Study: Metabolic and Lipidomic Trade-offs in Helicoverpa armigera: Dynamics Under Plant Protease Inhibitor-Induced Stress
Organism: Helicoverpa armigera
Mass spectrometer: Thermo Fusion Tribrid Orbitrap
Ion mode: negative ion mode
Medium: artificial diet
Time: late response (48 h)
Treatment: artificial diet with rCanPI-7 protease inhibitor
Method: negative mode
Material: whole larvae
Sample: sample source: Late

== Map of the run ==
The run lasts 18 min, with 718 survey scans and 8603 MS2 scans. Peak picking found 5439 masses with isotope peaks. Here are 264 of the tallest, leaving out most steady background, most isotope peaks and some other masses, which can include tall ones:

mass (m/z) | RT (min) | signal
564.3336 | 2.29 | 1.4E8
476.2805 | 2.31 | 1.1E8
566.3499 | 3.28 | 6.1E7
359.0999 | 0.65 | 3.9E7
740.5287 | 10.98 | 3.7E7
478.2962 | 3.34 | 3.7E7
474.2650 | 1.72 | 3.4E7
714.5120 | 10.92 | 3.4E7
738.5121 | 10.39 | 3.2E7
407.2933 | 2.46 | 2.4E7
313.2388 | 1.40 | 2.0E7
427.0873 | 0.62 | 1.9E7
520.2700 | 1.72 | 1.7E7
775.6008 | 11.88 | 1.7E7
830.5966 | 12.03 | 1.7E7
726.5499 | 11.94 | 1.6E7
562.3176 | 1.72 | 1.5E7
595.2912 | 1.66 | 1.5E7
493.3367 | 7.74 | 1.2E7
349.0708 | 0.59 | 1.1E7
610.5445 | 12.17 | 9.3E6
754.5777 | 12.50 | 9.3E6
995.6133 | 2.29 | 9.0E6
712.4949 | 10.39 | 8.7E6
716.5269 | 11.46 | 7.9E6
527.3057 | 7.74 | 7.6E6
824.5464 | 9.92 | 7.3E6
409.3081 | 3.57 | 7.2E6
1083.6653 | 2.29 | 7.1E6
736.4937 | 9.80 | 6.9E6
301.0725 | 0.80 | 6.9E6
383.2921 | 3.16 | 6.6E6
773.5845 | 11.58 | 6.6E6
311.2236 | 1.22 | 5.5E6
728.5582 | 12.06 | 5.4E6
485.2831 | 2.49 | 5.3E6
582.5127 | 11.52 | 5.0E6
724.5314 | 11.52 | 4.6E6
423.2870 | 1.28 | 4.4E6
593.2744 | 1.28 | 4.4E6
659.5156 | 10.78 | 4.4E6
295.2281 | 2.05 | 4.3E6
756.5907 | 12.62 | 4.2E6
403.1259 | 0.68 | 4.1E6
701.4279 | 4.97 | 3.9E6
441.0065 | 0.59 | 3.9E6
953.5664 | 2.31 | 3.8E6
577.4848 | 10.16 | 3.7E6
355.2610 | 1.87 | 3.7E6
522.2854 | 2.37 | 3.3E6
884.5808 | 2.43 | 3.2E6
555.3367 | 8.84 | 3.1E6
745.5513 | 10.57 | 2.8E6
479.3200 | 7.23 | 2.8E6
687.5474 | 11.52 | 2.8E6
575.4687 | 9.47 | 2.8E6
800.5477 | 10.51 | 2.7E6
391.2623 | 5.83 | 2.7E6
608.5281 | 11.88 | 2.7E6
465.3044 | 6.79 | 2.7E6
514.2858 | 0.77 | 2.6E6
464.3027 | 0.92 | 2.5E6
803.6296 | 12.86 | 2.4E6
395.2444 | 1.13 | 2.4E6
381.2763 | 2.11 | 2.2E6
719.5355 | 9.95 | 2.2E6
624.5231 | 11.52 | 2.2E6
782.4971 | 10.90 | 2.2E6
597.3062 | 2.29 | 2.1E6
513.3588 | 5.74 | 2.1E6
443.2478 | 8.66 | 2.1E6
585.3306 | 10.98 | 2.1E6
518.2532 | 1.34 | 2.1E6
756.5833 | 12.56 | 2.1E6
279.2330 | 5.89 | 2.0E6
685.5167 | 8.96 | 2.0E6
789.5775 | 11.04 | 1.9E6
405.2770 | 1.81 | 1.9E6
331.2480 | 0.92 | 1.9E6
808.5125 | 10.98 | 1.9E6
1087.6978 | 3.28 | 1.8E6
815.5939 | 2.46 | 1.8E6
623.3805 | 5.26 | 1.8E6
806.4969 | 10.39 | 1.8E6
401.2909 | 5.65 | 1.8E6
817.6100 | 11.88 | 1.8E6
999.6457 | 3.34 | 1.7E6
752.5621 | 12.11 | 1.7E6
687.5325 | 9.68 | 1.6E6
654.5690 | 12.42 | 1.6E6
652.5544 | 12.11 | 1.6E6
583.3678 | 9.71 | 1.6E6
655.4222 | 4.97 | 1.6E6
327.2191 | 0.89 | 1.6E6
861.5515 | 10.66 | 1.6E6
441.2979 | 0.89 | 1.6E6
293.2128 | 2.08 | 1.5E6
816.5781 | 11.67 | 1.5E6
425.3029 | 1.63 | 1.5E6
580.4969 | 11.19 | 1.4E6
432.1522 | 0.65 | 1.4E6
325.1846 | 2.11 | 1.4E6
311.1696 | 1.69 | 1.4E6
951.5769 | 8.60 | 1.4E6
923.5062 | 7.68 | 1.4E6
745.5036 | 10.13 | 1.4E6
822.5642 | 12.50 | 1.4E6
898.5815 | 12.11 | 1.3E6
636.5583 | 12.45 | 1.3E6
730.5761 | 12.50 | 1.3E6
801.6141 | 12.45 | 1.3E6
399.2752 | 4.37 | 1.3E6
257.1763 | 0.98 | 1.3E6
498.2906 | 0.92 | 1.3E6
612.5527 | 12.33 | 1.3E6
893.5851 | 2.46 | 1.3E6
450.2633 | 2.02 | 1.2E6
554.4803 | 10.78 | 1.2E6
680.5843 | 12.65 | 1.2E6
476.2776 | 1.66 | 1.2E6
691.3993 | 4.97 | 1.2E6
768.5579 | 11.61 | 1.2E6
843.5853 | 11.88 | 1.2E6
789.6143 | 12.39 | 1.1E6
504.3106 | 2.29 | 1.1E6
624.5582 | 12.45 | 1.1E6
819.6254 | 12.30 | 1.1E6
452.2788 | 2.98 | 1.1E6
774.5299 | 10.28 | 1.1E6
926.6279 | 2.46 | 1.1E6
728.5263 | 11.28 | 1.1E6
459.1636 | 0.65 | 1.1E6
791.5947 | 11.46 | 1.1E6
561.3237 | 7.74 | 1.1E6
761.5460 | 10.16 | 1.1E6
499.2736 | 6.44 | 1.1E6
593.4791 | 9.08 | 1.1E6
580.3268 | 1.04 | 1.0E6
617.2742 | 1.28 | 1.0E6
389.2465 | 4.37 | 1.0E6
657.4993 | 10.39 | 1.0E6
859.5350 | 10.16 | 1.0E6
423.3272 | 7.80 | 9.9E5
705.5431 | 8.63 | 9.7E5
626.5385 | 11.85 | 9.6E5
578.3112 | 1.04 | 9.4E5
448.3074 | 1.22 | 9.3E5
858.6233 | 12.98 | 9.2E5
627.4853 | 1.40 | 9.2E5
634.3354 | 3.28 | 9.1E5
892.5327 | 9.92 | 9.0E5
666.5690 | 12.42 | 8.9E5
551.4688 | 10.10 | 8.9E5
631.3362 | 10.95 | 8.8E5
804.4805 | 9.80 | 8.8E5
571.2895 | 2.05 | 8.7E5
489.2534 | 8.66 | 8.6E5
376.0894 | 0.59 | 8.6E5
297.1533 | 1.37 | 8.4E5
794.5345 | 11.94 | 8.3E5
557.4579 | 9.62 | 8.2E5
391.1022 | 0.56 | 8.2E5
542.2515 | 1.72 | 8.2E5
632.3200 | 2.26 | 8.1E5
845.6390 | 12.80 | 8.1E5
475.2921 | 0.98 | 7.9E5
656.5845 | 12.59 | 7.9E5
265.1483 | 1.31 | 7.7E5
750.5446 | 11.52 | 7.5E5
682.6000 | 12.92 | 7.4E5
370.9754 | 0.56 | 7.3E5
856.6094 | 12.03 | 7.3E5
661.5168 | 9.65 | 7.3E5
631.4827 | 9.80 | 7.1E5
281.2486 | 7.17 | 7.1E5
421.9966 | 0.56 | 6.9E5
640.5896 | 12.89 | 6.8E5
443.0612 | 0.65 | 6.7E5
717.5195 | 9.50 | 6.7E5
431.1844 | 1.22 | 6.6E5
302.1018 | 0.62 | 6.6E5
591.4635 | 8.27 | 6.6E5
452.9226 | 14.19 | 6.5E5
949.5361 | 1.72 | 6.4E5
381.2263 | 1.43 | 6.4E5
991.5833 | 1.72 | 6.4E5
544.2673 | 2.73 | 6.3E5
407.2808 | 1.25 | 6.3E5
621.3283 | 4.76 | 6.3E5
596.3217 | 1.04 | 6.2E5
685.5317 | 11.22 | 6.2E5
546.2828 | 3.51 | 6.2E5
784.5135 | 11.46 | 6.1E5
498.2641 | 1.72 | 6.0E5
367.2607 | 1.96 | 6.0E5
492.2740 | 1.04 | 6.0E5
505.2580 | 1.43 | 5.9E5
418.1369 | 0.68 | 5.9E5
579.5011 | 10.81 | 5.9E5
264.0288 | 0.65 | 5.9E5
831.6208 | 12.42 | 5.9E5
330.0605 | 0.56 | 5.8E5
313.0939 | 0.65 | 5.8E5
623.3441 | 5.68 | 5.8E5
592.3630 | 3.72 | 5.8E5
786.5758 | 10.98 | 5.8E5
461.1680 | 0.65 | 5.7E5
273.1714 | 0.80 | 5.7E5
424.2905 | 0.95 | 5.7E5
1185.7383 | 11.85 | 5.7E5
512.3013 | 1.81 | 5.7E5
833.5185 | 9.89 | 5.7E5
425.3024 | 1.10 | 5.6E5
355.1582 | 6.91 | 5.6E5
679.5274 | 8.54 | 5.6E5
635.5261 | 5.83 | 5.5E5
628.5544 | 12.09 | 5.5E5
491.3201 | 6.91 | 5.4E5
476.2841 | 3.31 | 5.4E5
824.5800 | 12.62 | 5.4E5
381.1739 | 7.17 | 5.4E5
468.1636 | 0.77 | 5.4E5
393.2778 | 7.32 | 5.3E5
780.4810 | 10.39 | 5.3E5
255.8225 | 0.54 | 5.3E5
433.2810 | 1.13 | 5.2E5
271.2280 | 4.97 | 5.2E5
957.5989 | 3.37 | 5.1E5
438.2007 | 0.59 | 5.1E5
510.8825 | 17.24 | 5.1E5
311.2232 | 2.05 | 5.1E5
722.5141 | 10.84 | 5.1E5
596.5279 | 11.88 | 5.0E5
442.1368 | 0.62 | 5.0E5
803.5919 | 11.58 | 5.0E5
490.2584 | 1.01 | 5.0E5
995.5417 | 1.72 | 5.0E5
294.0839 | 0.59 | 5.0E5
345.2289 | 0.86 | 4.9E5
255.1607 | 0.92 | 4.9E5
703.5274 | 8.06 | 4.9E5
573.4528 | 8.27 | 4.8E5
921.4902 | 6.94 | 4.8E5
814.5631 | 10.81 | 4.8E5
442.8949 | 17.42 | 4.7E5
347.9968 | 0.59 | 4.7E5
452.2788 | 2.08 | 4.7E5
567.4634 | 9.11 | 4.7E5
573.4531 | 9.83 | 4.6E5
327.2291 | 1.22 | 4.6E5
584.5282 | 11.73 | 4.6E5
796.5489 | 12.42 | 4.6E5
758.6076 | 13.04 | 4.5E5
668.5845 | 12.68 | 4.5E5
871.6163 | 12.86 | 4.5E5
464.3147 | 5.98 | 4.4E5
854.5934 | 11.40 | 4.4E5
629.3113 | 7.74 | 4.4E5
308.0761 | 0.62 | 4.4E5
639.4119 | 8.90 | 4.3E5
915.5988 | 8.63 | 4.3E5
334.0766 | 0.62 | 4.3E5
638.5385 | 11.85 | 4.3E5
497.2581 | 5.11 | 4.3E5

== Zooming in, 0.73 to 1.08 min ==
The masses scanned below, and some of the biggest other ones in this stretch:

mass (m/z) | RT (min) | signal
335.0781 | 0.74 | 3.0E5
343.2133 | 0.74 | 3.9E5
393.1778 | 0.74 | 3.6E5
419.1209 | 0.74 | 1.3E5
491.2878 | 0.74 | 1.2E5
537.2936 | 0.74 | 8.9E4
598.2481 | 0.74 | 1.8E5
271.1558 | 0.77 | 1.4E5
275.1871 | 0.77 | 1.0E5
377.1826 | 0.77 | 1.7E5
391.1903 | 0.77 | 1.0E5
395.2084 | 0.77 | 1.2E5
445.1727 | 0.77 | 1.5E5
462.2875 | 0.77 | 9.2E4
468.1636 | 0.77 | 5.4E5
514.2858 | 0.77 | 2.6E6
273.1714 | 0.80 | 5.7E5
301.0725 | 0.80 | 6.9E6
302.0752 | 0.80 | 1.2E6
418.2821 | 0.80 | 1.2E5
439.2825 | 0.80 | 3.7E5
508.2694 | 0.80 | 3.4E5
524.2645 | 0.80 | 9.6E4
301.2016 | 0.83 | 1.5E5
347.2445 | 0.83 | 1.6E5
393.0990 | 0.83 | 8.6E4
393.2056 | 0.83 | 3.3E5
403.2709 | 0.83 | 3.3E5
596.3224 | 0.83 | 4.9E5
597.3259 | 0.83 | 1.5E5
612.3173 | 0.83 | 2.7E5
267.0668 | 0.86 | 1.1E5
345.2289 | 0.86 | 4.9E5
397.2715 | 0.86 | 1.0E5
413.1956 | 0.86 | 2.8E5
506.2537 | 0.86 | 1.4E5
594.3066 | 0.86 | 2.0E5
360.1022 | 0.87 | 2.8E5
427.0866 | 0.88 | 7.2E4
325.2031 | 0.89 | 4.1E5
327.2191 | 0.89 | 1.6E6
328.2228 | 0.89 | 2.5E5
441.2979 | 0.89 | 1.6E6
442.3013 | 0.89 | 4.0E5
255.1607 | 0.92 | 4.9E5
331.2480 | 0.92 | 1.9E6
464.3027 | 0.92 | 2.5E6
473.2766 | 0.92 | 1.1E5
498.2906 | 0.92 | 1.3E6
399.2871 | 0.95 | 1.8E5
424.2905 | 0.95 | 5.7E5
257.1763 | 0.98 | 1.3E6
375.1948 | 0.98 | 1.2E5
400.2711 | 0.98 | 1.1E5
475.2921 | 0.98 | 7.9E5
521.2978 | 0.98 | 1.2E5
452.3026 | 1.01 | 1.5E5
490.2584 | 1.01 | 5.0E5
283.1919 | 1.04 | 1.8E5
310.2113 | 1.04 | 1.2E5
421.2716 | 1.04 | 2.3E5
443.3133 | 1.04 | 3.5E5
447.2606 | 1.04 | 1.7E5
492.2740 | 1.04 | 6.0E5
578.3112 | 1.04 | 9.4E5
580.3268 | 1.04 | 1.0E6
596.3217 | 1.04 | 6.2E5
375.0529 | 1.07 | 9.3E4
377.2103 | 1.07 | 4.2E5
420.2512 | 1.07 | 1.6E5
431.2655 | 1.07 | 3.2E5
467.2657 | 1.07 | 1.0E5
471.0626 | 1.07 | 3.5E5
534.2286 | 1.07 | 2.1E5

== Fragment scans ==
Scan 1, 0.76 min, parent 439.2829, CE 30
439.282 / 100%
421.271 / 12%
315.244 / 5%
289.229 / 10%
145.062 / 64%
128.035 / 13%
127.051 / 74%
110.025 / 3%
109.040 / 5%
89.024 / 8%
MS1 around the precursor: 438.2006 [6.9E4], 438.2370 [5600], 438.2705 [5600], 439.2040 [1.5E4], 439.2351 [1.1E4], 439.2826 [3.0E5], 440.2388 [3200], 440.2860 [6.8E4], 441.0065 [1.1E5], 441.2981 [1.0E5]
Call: Ion C23H39N2O6-, likely [M-H]- of C23H40N2O6; structure open. Estimated probability 0.97.
Fragment ions:
  89.024 = C3H5O3-
  109.040 = C5H5N2O-
  110.025 = C5H4NO2-
  127.051 = C5H7N2O2-
  128.035 = C5H6NO3-
  145.062 = C5H9N2O3-
  289.229 = C18H29N2O-
  315.244 = C20H31N2O-
  421.271 = C23H37N2O5-
  439.282 = C23H39N2O6- precursor

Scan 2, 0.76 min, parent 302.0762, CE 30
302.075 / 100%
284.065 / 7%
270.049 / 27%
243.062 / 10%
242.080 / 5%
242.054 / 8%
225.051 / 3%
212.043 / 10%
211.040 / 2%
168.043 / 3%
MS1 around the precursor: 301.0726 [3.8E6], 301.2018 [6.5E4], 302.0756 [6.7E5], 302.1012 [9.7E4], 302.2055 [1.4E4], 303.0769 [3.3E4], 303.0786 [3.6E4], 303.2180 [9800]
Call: The ion is C16H13O6-. The selected precursor is its M+1 isotope peak.

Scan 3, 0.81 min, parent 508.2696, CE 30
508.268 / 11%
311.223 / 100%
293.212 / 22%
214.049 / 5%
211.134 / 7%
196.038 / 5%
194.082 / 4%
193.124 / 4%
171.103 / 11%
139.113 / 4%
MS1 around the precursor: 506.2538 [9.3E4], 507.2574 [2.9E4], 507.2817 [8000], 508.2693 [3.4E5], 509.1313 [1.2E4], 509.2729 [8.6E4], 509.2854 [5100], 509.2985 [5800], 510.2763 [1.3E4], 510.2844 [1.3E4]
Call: Tentatively the lipid LPE 18:2;O2 (C23H44NO9P, [M-H]-). Estimated probability 0.65.
Fragment ions:
  171.103 = C9H15O3-
  193.124 = C12H17O2-
  196.038 = C5H11NO5P-
  211.134 = C12H19O3-
  214.049 = C5H13NO6P-
  293.212 = C18H29O3-
  311.223 = C18H31O4-
  508.268 = C23H43NO9P- precursor

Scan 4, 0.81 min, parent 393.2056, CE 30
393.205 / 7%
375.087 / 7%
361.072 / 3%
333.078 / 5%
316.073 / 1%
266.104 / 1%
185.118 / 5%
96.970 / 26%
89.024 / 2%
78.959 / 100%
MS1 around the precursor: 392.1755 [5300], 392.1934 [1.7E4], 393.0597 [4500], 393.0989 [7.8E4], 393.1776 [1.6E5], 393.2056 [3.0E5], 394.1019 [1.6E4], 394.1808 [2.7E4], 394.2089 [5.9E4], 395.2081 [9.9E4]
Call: Ion C18H34O7P-, likely [M-H]- of C18H35O7P; structure open. Estimated probability 0.98.
Fragment ions:
  78.959 = O3P-
  96.970 = H2O4P-
  185.118 = C10H17O3-
  393.205 = C18H34O7P- precursor

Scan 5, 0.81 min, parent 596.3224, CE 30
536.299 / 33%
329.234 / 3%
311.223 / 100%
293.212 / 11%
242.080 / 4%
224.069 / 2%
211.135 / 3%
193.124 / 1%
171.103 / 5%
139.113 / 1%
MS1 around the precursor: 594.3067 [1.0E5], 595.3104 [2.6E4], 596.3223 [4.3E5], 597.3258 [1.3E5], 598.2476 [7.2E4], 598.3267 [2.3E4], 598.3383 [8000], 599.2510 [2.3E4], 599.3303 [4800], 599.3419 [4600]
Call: Tentatively the lipid LPC 18:2;O2 (C26H50NO9P, [M+HCOO]-). Estimated probability 0.76.
Fragment ions:
  171.103 = C9H15O3-
  242.080 = C7H17NO6P-
  293.212 = C18H29O3-
  311.223 = C18H31O4-
  536.299 = C25H47NO9P-

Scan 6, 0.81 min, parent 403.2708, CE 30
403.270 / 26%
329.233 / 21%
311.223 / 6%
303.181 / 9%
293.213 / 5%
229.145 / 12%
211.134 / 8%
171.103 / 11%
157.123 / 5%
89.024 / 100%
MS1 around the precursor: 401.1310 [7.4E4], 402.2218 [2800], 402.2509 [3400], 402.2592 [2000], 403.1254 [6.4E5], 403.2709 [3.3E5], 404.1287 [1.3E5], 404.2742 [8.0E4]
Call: The ion is C21H39O7-. Estimated probability 1.00.
Fragment ions:
  89.024 = C3H5O3-
  157.123 = C9H17O2-
  171.103 = C9H15O3-
  211.134 = C12H19O3-
  229.145 = C12H21O4-
  293.213 = C18H29O3-
  303.181 = C15H27O6-
  311.223 = C18H31O4-
  329.233 = C18H33O5-
  403.270 = C21H39O7- precursor

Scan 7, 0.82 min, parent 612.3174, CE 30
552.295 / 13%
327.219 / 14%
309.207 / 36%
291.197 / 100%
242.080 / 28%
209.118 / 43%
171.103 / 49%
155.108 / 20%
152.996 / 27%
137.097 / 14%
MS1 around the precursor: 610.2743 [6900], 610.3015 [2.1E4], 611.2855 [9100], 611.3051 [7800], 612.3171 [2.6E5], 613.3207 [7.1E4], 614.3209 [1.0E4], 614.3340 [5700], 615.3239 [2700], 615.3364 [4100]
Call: Ion C27H51NO12P-, likely [M+HCOO]- of C26H50NO10P; structure open. Estimated probability 0.86.
Fragment ions:
  137.097 = C9H13O-
  152.996 = C3H6O5P-
  155.108 = C9H15O2-
  171.103 = C9H15O3-
  209.118 = C12H17O3-
  242.080 = C7H17NO6P-
  291.197 = C18H27O3-
  309.207 = C18H29O4-
  327.219 = C18H31O5-
  552.295 = C25H47NO10P-

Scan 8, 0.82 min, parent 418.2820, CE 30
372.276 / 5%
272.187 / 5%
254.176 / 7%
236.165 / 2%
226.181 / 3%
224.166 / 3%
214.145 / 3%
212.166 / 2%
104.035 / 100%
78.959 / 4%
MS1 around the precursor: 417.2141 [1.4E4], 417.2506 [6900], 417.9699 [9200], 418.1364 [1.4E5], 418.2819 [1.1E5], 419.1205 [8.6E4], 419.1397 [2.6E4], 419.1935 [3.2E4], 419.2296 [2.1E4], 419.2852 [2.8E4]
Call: Ion C21H40NO7-, likely [M+HCOO]- of C20H39NO5; structure open. Estimated probability 0.88. The spectrum may be mixed.
Fragment ions:
  104.035 = C3H6NO3-
  254.176 = C14H24NO3-
  272.187 = C14H26NO4-
  372.276 = C20H38NO5-

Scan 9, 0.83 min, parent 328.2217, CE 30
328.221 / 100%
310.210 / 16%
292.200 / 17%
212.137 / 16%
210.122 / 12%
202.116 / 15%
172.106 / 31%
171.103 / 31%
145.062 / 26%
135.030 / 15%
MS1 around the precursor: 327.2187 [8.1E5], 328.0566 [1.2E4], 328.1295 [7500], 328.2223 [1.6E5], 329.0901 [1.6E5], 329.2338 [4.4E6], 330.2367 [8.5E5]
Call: The ion is C18H31O5-. The selected precursor is its M+1 isotope peak.

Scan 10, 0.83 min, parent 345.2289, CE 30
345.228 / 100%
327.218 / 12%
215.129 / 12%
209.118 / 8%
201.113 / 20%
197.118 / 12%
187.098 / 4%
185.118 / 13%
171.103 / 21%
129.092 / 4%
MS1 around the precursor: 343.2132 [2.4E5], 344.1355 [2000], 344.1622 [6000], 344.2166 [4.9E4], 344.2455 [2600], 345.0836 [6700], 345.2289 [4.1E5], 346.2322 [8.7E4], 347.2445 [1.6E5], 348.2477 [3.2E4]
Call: Ion C18H33O6-, likely [M-H]- of C18H34O6; structure open. Estimated probability 0.99.
Chance of each structure for C18H34O6 [M-H]-:
  CCCCCC(O)C(O)C1OC1C(O)CCCCCCCC(=O)O: 0.11
  something else: 0.89
Fragment ions:
  129.092 = C7H13O2-
  171.103 = C9H15O3-
  185.118 = C10H17O3-
  187.098 = C9H15O4-
  197.118 = C11H17O3-
  201.113 = C10H17O4-
  215.129 = C11H19O4-
  327.218 = C18H31O5-
  345.228 = C18H33O6- precursor

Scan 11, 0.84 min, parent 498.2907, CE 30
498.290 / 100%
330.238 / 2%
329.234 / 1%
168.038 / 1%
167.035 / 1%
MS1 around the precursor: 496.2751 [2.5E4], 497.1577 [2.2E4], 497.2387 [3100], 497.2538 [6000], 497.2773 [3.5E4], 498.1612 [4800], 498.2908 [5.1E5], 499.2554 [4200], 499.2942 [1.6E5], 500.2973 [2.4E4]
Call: Best ion formula, uncertain: C26H44NO6S-. A better scan would help confirm this. Estimated probability 0.73.
Chance of each structure for C26H45NO6S [M-H]-:
  Taurodeoxycholic acid, CC(CCC(=O)NCCS(=O)(=O)O)C1CCC2C3CCC4CC(O)CCC4(C)C3CC(O)C12C: 0.24
  CC(CCC(=O)NCCS(=O)(=O)O)C1CCC2C1C(C)CC1C2C(O)CC2CC(O)CCC21C: 0.03
  CC(CCC(=O)NCCOS(=O)(=O)O)C1CCC2C3CCC4CC(O)CCC4(C)C3CCC12C: 0.03
  something else: 0.70
Fragment ions:
  167.035 = C8H7O4-
  329.234 = C18H33O5-
  330.238 = C22H34S-•
  498.290 = C26H44NO6S- precursor

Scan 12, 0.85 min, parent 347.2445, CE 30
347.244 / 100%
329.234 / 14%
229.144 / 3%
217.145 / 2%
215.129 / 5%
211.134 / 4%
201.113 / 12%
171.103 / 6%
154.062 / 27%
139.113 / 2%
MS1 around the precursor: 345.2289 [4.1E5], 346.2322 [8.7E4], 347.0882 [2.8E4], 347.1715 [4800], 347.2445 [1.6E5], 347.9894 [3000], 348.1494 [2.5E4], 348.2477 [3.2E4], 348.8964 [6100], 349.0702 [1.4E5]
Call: Ion C18H35O6-, likely [M-H]- of C18H36O6; structure open. Estimated probability 0.99.
Chance of each structure for C18H36O6 [M-H]-:
  9,10,12,13-Tetrahydroxyoctadecanoic acid, CCCCCC(O)C(O)CC(O)C(O)CCCCCCCC(=O)O: 0.49
  9,10,11,12-tetrahydroxyoctadecanoic acid, CCCCCCC(O)C(O)C(O)C(O)CCCCCCCC(=O)O: 0.06
  something else: 0.45
Fragment ions:
  139.113 = C9H15O-
  171.103 = C9H15O3-
  201.113 = C10H17O4-
  215.129 = C11H19O4-
  217.145 = C11H21O4-
  229.144 = C12H21O4-
  329.234 = C18H33O5-
  347.244 = C18H35O6- precursor

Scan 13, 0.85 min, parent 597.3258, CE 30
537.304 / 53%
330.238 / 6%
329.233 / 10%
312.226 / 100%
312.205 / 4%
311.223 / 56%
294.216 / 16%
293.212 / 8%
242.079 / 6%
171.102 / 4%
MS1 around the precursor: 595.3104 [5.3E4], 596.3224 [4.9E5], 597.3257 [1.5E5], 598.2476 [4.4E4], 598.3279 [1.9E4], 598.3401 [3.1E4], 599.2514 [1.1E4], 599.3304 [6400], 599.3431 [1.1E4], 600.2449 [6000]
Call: Best ion formula, uncertain: C27H51NO11P-. The selected precursor is its M+1 isotope peak. Estimated probability 0.82.

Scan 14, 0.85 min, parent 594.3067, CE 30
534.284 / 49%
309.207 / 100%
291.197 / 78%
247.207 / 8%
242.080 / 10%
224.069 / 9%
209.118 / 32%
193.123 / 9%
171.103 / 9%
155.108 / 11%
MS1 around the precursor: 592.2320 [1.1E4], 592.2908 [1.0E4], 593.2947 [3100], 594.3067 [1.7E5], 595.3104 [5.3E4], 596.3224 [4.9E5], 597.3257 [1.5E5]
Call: Best ion formula, uncertain: C27H49NO11P-. This ion alone may not settle the call. Estimated probability 0.88.
Fragment ions:
  155.108 = C9H15O2-
  171.103 = C9H15O3-
  193.123 = C12H17O2-
  209.118 = C12H17O3-
  224.069 = C7H15NO5P-
  242.080 = C7H17NO6P-
  247.207 = C17H27O-
  291.197 = C18H27O3-
  309.207 = C18H29O4-
  534.284 = C25H45NO9P-

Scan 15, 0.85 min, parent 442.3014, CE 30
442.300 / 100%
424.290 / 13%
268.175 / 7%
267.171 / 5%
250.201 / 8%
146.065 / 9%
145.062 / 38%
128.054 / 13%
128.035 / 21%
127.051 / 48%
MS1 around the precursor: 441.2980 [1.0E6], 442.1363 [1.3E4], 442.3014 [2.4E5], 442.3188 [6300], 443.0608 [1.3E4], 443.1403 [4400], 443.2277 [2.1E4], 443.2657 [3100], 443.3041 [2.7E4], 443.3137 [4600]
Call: Ion C23H41N2O6-, likely [M-H]- of C23H42N2O6; structure open. The selected precursor is its M+1 isotope peak. Estimated probability 0.93.

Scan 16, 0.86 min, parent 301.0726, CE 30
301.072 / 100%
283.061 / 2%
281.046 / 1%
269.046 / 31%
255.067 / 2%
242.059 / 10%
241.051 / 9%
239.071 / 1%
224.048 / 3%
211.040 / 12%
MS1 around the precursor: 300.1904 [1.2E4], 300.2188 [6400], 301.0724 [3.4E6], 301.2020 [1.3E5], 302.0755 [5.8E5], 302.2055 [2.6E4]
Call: The ion is C16H13O6-. Estimated probability 1.00.
Fragment ions:
  211.040 = C13H7O3-
  241.051 = C14H9O4-
  242.059 = C14H10O4-•
  255.067 = C15H11O4-
  269.046 = C15H9O5-
  283.061 = C16H11O5-
  301.072 = C16H13O6- precursor

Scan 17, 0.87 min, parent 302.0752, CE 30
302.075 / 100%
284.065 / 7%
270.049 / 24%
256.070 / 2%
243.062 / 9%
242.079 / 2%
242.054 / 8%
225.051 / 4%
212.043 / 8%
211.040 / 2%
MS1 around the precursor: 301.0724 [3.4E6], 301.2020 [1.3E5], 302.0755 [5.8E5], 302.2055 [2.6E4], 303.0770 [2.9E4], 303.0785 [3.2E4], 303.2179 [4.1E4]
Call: Best ion formula, uncertain: C16H13O6-. The selected precursor is its M+1 isotope peak.

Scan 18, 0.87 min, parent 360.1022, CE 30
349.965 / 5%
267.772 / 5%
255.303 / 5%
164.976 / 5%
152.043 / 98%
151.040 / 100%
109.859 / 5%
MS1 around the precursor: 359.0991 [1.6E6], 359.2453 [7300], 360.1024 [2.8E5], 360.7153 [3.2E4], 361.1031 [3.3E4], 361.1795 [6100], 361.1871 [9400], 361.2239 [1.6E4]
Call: Ion C15H19O10-, likely [M+HCOO]- of C14H18O8; structure open. The selected precursor is its M+1 isotope peak. Estimated probability 0.92.

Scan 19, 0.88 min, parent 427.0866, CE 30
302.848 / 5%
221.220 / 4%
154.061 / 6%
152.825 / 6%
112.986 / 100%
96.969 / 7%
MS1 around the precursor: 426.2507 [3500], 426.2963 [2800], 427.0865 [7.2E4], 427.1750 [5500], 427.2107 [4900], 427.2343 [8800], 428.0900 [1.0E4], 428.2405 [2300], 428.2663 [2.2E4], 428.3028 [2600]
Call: Best ion formula, uncertain: C16H20NaO12-. This ion alone may not settle the call. Estimated probability 0.88.
Fragment ions:
  112.986 = C2H2NaO4-

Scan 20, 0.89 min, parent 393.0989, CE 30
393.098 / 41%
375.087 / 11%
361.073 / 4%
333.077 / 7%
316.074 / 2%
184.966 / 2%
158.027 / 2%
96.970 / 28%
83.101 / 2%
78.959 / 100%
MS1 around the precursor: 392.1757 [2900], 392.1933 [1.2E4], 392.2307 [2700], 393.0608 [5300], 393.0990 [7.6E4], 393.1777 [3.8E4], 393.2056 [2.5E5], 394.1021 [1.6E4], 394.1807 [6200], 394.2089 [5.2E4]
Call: Candidate ion formulas, none certain: C14H23N2O7P2- 0.09. The spectrum may be mixed.

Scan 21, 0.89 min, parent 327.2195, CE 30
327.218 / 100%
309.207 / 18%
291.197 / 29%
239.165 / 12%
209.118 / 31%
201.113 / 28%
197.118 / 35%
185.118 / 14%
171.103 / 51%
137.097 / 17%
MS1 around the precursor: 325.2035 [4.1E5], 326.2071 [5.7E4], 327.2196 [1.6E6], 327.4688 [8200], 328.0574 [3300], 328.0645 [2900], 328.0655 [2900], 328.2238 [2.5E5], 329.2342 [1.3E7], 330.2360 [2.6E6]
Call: Comes out with scan 10, and the two masses fit one molecule, C18H34O6, as [M-H]- there and [M-H-H2O]- here. That would make the ion C18H31O5-.
Fragment ions:
  137.097 = C9H13O-
  171.103 = C9H15O3-
  185.118 = C10H17O3-
  197.118 = C11H17O3-
  201.113 = C10H17O4-
  209.118 = C12H17O3-
  239.165 = C14H23O3-
  291.197 = C18H27O3-
  309.207 = C18H29O4-
  327.218 = C18H31O5- precursor

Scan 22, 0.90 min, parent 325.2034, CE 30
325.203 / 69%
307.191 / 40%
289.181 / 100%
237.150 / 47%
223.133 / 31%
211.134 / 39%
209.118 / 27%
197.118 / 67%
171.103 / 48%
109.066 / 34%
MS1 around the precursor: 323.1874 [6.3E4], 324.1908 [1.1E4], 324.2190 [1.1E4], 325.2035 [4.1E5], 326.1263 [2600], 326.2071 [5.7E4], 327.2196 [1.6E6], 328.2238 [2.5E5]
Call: The ion is C18H29O5-. Estimated probability 1.00.
Fragment ions:
  109.066 = C7H9O-
  171.103 = C9H15O3-
  197.118 = C11H17O3-
  209.118 = C12H17O3-
  211.134 = C12H19O3-
  223.133 = C13H19O3-
  237.150 = C14H21O3-
  289.181 = C18H25O3-
  307.191 = C18H27O4-
  325.203 = C18H29O5- precursor

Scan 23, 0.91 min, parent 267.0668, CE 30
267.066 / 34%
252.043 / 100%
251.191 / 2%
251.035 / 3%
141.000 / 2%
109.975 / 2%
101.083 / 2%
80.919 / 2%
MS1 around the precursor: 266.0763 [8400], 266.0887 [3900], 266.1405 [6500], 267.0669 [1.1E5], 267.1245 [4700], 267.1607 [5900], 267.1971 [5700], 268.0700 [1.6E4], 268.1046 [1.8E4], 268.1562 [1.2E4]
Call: [M-H]- of C16H12O4; best candidate, uncertain: Formononetin, COc1ccc(-c2coc3cc(O)ccc3c2=O)cc1. Estimated probability 0.61.
Chance of each structure for C16H12O4 [M-H]-:
  Formononetin, COc1ccc(-c2coc3cc(O)ccc3c2=O)cc1: 0.61
  isoformononetin, COc1ccc2c(=O)c(-c3ccc(O)cc3)coc2c1: 0.08
  5-Hydroxy-4'-methoxyflavone, COc1ccc(-c2cc(=O)c3c(O)cccc3o2)cc1: 0.03
  something else: 0.28
Fragment ions:
  252.043 = C15H8O4-•
  267.066 = C16H11O4- precursor

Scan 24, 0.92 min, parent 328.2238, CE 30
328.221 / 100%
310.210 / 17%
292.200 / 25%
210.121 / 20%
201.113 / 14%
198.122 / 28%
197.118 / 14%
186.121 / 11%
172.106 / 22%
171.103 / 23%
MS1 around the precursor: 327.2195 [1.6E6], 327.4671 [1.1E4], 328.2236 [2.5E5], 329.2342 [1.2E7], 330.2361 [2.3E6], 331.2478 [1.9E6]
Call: The ion is C18H31O5-. The selected precursor is its M+1 isotope peak.

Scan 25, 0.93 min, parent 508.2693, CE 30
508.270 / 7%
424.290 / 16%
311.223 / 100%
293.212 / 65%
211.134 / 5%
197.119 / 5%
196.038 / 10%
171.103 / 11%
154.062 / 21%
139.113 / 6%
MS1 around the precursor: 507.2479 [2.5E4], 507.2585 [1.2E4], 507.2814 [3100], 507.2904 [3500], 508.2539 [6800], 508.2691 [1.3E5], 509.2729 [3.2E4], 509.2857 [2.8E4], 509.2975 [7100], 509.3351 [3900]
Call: Tentatively the lipid LPE 18:2;O2 (C23H44NO9P, [M-H]-). Estimated probability 0.64.
Fragment ions:
  139.113 = C9H15O-
  171.103 = C9H15O3-
  196.038 = C5H11NO5P-
  197.119 = C11H17O3-
  211.134 = C12H19O3-
  293.212 = C18H29O3-
  311.223 = C18H31O4-
  508.270 = C23H43NO9P- precursor

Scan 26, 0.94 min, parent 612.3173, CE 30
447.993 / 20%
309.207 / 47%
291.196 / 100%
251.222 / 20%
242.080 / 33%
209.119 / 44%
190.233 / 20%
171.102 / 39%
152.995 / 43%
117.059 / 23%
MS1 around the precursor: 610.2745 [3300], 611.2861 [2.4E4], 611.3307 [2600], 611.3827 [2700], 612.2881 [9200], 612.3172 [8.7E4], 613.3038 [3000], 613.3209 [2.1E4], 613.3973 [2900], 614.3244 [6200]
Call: Best ion formula, uncertain: C27H51NO12P-. Estimated probability 0.79.
Fragment ions:
  117.059 = C8H7N-•
  152.995 = C3H6O5P-
  171.102 = C9H15O3-
  209.119 = C12H17O3-
  242.080 = C7H17NO6P-
  291.196 = C18H27O3-
  309.207 = C18H29O4-

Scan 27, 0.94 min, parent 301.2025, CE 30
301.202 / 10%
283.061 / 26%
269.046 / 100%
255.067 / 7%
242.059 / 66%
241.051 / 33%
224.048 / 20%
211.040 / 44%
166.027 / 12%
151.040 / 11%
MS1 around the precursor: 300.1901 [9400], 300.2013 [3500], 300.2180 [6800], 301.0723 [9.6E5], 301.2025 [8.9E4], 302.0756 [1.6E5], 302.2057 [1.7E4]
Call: Best ion formula, uncertain: C16H29O5-. A better scan would help confirm this. The spectrum may be mixed.

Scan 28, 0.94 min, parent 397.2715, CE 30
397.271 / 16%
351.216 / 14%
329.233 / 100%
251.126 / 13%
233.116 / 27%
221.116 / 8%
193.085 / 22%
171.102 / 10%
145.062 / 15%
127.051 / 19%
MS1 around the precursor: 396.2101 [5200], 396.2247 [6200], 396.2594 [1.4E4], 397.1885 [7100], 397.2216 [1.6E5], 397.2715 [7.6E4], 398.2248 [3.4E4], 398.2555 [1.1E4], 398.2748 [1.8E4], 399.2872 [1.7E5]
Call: Ion C21H37N2O5-, likely [M-H]- of C21H38N2O5; structure open. Estimated probability 0.91.
Chance of each structure for C21H38N2O5 [M-H]-:
  CCCCCCCCC(=O)CCCCCCC(=O)NC(CCC(N)=O)C(=O)O (in silico): 0.04
  CCCCCCCC(=O)CCCCCCCC(=O)NC(CCC(N)=O)C(=O)O (in silico): 0.03
  CCCCCCC(=O)CCCCCCCCC(=O)NC(CCC(N)=O)C(=O)O (in silico): 0.03
  CCCCCC(=O)CCCCCCCCCC(=O)NC(CCC(N)=O)C(=O)O (in silico): 0.03
  something else: 0.87
Fragment ions:
  127.051 = C5H7N2O2-
  145.062 = C5H9N2O3-
  171.102 = C9H15O3-
  221.116 = C8H17N2O5-
  329.233 = C18H33O5-
  351.216 = C20H31O5-
  397.271 = C21H37N2O5- precursor

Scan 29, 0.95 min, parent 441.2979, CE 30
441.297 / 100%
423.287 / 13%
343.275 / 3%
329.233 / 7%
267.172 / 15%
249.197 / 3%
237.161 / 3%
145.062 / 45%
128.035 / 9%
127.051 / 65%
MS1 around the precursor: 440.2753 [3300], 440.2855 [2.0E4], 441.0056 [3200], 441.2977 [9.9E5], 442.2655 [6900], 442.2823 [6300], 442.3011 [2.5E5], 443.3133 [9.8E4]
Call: Ion C23H41N2O6-, likely [M-H]- of C23H42N2O6; structure open. Estimated probability 1.00.
Fragment ions:
  127.051 = C5H7N2O2-
  128.035 = C5H6NO3-
  145.062 = C5H9N2O3-
  237.161 = C13H21N2O2-
  249.197 = C15H25N2O-
  267.172 = C14H23N2O3-
  329.233 = C18H33O5-
  343.275 = C22H35N2O-
  423.287 = C23H39N2O5-
  441.297 = C23H41N2O6- precursor

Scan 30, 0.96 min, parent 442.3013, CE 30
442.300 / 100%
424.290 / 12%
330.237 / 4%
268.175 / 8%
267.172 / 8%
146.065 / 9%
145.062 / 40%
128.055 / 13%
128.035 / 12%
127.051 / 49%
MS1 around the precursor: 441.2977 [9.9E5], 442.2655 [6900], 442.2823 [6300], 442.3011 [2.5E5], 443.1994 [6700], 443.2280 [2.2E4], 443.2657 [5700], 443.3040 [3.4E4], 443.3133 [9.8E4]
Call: Ion C23H41N2O6-, likely [M-H]- of C23H42N2O6; structure open. Estimated probability 0.93. Likely class: Carboxylic acids and derivatives. The selected precursor is its M+1 isotope peak.

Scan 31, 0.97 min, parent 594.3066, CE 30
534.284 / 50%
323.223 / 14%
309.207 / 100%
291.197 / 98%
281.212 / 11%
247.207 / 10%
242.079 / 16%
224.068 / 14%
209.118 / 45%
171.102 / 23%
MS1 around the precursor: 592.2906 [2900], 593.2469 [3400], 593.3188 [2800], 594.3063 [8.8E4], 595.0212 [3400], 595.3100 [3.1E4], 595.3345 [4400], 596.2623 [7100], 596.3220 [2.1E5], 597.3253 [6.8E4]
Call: Best ion formula, uncertain: C27H49NO11P-. This ion alone may not settle the call. Estimated probability 0.77.
Fragment ions:
  171.102 = C9H15O3-
  209.118 = C12H17O3-
  224.068 = C7H15NO5P-
  242.079 = C7H17NO6P-
  247.207 = C17H27O-
  281.212 = C17H29O3-
  291.197 = C18H27O3-
  309.207 = C18H29O4-
  323.223 = C19H31O4-
  534.284 = C25H45NO9P-

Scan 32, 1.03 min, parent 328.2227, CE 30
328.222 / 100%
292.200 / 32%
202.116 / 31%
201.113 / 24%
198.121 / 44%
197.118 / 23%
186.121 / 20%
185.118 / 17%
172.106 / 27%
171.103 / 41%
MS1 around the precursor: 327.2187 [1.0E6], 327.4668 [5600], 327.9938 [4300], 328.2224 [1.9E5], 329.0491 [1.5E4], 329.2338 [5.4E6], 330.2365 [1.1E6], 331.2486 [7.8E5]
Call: The ion is C18H31O5-. The selected precursor is its M+1 isotope peak.

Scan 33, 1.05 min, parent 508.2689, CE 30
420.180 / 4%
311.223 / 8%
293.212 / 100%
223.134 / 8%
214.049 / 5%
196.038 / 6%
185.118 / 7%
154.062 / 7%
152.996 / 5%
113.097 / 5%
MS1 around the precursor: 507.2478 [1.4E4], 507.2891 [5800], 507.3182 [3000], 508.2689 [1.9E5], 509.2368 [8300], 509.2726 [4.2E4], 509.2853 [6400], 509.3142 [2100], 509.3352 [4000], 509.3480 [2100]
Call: Tentatively the lipid LPE 18:2;O2 (C23H44NO9P, [M-H]-). A better scan would help confirm this. Estimated probability 0.61.
Fragment ions:
  113.097 = C7H13O-
  152.996 = C3H6O5P-
  185.118 = C10H17O3-
  196.038 = C5H11NO5P-
  214.049 = C5H13NO6P-
  223.134 = C13H19O3-
  293.212 = C18H29O3-
  311.223 = C18H31O4-
  420.180 = C18H31NO8P-

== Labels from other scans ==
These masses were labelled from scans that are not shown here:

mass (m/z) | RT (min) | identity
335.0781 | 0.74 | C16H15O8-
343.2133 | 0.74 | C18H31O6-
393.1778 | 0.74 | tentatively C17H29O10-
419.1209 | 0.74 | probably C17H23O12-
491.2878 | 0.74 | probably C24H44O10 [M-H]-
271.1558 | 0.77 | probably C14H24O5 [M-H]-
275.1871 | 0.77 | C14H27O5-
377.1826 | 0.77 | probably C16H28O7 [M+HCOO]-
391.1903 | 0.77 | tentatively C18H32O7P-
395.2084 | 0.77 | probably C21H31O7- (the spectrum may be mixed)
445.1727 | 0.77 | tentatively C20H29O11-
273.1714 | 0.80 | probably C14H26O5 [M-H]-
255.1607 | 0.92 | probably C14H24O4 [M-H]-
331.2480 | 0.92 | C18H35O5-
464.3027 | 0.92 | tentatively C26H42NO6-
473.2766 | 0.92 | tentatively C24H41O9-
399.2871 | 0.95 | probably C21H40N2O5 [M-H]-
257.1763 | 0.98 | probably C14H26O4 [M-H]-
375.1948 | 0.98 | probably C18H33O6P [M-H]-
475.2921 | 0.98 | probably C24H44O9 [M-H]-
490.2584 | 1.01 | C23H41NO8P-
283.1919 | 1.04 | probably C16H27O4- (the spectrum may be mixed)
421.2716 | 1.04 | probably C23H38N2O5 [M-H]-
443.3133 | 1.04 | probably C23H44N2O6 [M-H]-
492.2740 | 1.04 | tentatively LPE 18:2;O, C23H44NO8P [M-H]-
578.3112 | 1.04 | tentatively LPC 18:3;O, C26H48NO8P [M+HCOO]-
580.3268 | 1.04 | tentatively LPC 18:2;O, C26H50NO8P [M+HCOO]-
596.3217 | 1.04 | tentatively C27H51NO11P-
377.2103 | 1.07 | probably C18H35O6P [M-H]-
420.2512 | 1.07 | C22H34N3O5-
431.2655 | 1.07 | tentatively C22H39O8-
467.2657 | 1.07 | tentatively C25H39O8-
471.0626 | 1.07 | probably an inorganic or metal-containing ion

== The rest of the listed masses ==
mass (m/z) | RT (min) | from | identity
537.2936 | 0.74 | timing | probably [M+HCOO]- of the molecule that gives 491.2878 (C24H44O10)
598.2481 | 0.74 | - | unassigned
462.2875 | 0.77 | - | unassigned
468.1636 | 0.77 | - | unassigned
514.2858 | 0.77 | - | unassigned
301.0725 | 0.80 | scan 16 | C16H13O6-
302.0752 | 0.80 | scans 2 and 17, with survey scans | probably an isotope peak of 301.0725
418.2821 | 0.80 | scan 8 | probably C20H39NO5 [M+HCOO]- (the spectrum may be mixed)
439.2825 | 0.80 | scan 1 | probably C23H40N2O6 [M-H]-
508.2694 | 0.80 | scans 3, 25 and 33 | tentatively LPE 18:2;O2, C23H44NO9P [M-H]-
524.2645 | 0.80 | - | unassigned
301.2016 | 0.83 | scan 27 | tentatively C16H29O5- (the spectrum may be mixed)
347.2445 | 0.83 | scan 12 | probably C18H36O6 [M-H]-
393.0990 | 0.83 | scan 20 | unassigned
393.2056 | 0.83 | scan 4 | probably C18H35O7P [M-H]-
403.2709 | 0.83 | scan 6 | C21H39O7-
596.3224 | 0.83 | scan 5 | tentatively LPC 18:2;O2, C26H50NO9P [M+HCOO]-
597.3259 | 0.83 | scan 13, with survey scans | probably an isotope peak of 596.3224
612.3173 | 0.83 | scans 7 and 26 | probably C26H50NO10P [M+HCOO]-
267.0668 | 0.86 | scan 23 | tentatively Formononetin, C16H12O4 [M-H]-
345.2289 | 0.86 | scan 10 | probably C18H34O6 [M-H]-
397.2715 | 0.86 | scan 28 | probably C21H38N2O5 [M-H]-
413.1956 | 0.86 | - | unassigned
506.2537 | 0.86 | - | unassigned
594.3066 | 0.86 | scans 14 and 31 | tentatively C27H49NO11P-
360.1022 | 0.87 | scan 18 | perhaps an isotope peak of C15H19O10-
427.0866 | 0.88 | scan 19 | tentatively C16H20NaO12-
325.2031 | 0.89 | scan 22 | C18H29O5-
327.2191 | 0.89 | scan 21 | C18H31O5-
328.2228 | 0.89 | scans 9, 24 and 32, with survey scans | probably an isotope peak of 327.2191
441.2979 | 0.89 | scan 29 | probably C23H42N2O6 [M-H]-
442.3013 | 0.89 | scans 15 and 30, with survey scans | probably an isotope peak of 441.2979
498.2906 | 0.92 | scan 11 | tentatively C26H44NO6S-
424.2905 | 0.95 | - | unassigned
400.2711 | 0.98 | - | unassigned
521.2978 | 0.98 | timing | probably [M+HCOO]- of the molecule that gives 475.2921 (C24H44O9)
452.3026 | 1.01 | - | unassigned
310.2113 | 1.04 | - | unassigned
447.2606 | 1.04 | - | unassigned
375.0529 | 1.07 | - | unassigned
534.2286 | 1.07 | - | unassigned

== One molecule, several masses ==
- At 0.74 min, 2 masses probably come from one molecule, C24H44O10: 491.2878 [M-H]- and 537.2936 [M+HCOO]-.
- At 0.98 min, 2 masses probably come from one molecule, C24H44O9: 475.2921 [M-H]- and 521.2978 [M+HCOO]-.